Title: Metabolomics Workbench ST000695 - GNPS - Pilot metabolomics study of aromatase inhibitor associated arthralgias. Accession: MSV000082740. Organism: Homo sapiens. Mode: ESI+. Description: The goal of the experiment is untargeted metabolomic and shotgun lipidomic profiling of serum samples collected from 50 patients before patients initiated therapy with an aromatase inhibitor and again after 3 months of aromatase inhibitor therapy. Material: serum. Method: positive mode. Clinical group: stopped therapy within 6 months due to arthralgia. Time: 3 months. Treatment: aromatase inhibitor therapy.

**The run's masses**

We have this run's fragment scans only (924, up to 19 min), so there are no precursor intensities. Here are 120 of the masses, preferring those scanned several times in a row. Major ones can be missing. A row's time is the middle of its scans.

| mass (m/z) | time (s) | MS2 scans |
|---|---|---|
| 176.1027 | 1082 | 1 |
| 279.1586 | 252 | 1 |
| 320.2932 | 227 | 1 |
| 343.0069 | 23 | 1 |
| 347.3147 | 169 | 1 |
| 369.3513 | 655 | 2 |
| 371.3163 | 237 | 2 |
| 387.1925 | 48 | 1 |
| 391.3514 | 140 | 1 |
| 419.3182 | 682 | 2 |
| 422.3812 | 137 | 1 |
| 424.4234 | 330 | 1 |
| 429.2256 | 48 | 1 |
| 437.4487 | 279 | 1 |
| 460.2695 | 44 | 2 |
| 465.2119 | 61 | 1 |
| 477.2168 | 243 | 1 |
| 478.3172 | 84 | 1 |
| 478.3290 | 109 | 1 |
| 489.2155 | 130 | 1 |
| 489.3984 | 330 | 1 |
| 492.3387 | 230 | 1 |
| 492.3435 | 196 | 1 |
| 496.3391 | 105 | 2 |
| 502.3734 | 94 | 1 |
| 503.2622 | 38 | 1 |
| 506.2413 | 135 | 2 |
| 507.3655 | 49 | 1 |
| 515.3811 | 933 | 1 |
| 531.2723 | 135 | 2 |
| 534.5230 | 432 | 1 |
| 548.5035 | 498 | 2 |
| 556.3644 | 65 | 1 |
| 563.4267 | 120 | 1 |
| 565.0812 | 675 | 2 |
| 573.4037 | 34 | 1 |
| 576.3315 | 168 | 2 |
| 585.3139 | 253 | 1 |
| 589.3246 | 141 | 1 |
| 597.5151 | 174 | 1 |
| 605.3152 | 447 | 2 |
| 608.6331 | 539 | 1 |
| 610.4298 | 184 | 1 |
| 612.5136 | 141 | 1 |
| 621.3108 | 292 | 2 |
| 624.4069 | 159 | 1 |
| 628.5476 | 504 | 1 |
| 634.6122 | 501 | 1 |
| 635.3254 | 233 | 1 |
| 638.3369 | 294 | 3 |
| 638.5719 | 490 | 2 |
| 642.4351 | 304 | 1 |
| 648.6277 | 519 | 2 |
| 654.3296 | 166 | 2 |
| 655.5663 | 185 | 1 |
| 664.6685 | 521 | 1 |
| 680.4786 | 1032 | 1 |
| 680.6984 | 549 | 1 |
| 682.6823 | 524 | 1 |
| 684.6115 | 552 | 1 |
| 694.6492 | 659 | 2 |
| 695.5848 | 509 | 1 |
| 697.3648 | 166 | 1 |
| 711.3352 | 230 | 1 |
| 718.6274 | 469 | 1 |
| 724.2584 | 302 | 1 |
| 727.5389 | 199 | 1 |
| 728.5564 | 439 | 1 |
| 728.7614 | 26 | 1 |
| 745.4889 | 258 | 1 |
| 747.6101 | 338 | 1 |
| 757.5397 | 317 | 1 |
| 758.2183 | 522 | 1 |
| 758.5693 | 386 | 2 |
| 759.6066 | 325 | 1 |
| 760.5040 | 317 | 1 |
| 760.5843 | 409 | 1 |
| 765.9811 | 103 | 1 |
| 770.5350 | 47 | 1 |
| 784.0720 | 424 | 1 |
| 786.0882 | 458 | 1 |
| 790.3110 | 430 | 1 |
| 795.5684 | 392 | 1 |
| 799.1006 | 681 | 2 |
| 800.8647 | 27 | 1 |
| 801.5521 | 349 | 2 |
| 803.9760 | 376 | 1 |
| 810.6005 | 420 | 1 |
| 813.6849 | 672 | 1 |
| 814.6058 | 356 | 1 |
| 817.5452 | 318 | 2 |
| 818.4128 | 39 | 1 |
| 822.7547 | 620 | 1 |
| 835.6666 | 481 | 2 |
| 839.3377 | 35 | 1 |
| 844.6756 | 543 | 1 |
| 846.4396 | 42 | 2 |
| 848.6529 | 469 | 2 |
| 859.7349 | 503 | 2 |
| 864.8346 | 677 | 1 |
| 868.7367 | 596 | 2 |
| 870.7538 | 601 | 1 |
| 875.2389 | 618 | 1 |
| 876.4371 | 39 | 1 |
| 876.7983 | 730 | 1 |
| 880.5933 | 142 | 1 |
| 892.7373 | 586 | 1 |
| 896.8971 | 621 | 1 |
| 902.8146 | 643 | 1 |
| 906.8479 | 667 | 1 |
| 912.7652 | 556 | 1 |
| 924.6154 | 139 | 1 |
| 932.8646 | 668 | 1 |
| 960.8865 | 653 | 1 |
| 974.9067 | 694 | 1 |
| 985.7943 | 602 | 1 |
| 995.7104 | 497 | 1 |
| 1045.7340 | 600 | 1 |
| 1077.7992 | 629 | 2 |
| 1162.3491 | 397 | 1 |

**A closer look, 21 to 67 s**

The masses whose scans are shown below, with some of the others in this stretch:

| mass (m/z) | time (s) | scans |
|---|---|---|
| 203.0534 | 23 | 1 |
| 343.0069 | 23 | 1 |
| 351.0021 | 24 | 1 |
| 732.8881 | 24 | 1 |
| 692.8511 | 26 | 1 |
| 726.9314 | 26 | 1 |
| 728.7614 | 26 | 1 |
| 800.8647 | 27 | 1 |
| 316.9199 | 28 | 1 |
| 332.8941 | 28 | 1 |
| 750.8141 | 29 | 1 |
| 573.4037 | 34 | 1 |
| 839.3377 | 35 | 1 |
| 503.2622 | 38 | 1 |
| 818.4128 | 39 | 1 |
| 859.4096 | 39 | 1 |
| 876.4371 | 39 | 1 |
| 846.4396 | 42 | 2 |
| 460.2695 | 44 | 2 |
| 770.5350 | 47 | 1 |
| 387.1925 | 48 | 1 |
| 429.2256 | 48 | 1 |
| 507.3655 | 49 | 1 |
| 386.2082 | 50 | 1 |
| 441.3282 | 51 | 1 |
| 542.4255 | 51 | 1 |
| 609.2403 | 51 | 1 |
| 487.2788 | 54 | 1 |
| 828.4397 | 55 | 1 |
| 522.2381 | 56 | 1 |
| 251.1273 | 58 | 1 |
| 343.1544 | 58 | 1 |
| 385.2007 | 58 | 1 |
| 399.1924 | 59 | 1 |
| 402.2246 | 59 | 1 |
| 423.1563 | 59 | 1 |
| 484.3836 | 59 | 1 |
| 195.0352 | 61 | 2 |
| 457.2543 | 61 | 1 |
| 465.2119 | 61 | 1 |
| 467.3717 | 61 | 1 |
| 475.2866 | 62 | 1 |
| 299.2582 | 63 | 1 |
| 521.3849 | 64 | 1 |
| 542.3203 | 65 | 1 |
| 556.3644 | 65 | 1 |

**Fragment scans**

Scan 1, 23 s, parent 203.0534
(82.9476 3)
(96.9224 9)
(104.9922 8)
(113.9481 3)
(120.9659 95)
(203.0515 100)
Ion formula probably C6H12NaO6+. This ion alone may not settle the call.

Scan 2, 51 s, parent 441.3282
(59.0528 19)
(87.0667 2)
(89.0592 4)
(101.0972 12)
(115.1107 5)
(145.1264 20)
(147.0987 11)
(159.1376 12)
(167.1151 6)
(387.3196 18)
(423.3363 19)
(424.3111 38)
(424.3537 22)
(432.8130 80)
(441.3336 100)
Low-mass fragments fit 101.0972 C6H13O+, 89.0592 C4H9O2+.

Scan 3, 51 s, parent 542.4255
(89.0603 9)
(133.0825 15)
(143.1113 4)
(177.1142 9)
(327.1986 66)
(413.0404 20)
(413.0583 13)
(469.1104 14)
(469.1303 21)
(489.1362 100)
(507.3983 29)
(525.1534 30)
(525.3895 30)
Ion formula probably C27H60NO9+. The call may need more than this one scan.

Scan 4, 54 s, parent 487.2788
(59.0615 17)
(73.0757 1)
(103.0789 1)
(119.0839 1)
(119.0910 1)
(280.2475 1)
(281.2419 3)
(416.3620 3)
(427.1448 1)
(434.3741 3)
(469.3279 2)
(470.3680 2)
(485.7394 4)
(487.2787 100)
Low-mass fragments fit 73.0757 C3H9N2+, 59.0615 C2H7N2+.

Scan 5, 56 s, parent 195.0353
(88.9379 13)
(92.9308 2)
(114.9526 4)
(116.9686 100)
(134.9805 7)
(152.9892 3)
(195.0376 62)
Likely inorganic or metal-containing ion.

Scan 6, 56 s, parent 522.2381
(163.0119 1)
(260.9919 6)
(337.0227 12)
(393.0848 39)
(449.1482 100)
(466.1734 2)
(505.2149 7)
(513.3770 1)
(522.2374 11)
Candidate ion formulas, none certain: C23H40NO10S+ 0.12.

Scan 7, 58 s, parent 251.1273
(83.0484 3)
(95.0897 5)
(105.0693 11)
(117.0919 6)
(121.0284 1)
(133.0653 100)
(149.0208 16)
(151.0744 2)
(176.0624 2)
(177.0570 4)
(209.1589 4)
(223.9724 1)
Ion C14H19O4+, likely [M+H]+ of C14H18O4; structure open. Class: Benzene and substituted derivatives.
Assigned peaks: 133.0653: C9H9O+ | 117.0919: C6H13O2+ | 105.0693: C8H9+

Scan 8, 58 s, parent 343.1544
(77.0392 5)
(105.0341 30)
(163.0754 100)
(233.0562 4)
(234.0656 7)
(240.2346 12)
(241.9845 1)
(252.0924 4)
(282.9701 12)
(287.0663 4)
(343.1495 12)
Tentatively Di(propylene glycol) dibenzoate, CC(COCC(C)OC(=O)c1ccccc1)OC(=O)c1ccccc1 (C20H22O5, [M+H]+). Class: Benzene and substituted derivatives.
Assigned peaks: 163.0754: C10H11O2+ | 105.0341: C7H5O+ | 77.0392: C6H5+
Possible structures for C20H22O5 [M+H]+ (probability): Di(propylene glycol) dibenzoate, CC(COCC(C)OC(=O)c1ccccc1)OC(=O)c1ccccc1: 0.67 | 2-(2-benzoyloxypropoxy)propyl benzoate, CC(COC(=O)c1ccccc1)OCC(C)OC(=O)c1ccccc1: 0.09 | 3-(3-benzoyloxypropoxy)propyl benzoate, O=C(OCCCOCCCOC(=O)c1ccccc1)c1ccccc1: 0.08 | 2-(1-benzoyloxypropan-2-yloxy)propyl benzoate, CC(COC(=O)c1ccccc1)OC(C)COC(=O)c1ccccc1: 0.08 | something else: 0.08

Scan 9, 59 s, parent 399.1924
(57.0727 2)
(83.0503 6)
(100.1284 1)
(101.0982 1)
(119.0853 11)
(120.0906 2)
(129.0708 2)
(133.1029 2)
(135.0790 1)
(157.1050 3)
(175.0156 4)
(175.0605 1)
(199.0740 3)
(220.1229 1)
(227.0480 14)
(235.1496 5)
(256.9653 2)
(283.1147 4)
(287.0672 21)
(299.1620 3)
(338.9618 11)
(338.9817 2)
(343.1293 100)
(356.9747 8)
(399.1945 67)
Precursor loses C4H8 to 343.1293. Low-mass fragments fit 83.0503 C5H7O+.

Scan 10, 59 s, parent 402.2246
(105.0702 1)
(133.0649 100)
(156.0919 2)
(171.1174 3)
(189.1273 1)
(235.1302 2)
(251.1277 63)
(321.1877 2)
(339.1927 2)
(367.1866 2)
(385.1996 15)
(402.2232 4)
Ion formula probably C23H32NO5+.
Assigned peaks: 402.2232: precursor | 385.1996: C23H29O5+ (NH3 lost) | 251.1277: C14H19O4+ | 133.0649: C9H9O+

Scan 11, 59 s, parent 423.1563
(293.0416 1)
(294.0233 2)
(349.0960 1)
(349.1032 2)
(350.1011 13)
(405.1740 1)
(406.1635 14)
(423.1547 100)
Ion formula probably C23H28KO5+. This ion alone may not settle the call.

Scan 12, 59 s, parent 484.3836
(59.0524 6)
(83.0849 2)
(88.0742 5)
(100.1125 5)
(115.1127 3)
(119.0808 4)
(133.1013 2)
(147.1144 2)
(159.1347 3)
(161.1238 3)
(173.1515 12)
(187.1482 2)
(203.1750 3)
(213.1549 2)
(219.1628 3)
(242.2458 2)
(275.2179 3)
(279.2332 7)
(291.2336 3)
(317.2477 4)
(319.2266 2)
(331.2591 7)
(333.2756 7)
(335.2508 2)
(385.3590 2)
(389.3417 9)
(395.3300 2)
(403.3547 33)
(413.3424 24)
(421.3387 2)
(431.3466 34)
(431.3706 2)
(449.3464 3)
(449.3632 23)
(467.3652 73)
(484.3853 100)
Low-mass fragments fit 119.0808 C4H11N2O2+, 100.1125 C6H14N+.

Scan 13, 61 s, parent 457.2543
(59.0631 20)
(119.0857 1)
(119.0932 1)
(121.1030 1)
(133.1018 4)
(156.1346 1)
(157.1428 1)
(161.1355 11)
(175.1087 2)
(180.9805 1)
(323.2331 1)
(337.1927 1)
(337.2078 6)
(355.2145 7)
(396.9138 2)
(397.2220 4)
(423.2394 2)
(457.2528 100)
Low-mass fragments fit 133.1018 C10H13+, 119.0857 C9H11+.

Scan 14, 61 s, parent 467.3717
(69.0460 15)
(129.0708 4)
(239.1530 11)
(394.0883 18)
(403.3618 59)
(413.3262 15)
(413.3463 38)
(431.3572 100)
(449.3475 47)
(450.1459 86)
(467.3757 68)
Ion formula probably C28H51O5+. This scan alone may not settle the call.

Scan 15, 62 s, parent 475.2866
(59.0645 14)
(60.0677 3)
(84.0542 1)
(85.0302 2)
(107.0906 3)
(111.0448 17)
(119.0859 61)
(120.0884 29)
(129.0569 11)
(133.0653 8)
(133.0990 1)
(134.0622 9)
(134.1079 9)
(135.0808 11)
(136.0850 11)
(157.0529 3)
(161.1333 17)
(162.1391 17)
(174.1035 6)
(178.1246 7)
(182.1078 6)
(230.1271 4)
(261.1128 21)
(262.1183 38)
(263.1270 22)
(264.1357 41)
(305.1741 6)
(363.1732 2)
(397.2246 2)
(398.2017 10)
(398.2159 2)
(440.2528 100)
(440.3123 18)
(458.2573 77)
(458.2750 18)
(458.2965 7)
Precursor loses H2O + NH3 to 440.2528. Low-mass fragments fit 161.1333 C12H17+, 119.0859 C9H11+.

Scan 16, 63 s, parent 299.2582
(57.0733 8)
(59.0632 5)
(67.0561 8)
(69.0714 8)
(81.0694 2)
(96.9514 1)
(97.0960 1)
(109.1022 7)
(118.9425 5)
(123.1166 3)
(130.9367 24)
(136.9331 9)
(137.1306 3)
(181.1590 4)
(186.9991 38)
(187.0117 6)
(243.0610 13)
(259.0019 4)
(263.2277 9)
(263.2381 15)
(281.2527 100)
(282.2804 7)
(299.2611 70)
Ion formula C18H35O3+; adduct and structure open. This scan alone may not settle the call. Much of the strong signal is not assigned to this ion.

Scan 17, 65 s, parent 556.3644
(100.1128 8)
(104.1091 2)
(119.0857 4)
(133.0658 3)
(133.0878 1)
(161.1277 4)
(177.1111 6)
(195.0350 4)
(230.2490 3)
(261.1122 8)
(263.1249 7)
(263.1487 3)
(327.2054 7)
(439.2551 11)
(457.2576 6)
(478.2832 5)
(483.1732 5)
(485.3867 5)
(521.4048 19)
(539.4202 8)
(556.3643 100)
Low-mass fragments fit 119.0857 C9H11+, 100.1128 C6H14N+.

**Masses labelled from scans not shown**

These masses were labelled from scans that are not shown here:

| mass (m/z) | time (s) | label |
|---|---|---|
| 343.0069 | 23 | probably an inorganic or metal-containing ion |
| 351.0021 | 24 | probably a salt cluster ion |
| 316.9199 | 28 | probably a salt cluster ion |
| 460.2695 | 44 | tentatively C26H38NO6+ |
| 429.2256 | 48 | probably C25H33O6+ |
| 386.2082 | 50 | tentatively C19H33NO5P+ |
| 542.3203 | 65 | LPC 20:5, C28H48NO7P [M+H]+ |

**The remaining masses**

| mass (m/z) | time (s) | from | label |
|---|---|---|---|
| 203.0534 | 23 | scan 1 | tentatively C6H12NaO6+ |
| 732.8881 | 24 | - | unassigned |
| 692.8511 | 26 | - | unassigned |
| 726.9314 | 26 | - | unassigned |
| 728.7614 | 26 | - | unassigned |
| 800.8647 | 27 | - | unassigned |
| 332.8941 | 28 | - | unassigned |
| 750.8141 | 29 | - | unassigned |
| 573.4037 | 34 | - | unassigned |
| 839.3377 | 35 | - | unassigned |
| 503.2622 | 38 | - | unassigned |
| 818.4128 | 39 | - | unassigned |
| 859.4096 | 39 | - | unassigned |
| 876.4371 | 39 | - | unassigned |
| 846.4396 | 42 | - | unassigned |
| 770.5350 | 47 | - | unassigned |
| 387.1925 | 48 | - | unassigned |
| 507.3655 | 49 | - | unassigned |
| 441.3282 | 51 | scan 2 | unassigned |
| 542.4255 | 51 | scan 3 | tentatively C27H60NO9+ |
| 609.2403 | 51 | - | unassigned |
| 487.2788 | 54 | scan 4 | unassigned |
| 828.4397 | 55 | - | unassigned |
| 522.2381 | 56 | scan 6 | unassigned |
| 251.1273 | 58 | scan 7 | probably C14H18O4 [M+H]+ |
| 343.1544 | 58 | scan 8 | tentatively Di(propylene glycol) dibenzoate, C20H22O5 [M+H]+, usually a lab contaminant |
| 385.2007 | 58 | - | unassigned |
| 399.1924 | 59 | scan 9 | unassigned |
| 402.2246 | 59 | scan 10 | tentatively C23H32NO5+ |
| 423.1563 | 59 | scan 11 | tentatively C23H28KO5+ |
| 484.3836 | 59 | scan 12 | unassigned |
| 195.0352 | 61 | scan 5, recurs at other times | probably an inorganic or metal-containing ion (perhaps background, or a peak's tail) |
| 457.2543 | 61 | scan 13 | unassigned |
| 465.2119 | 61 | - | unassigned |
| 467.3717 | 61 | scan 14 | tentatively C28H51O5+ |
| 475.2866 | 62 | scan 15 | unassigned |
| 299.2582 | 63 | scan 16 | probably C18H35O3+ (the spectrum may be mixed) |
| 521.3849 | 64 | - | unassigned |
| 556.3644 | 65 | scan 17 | unassigned |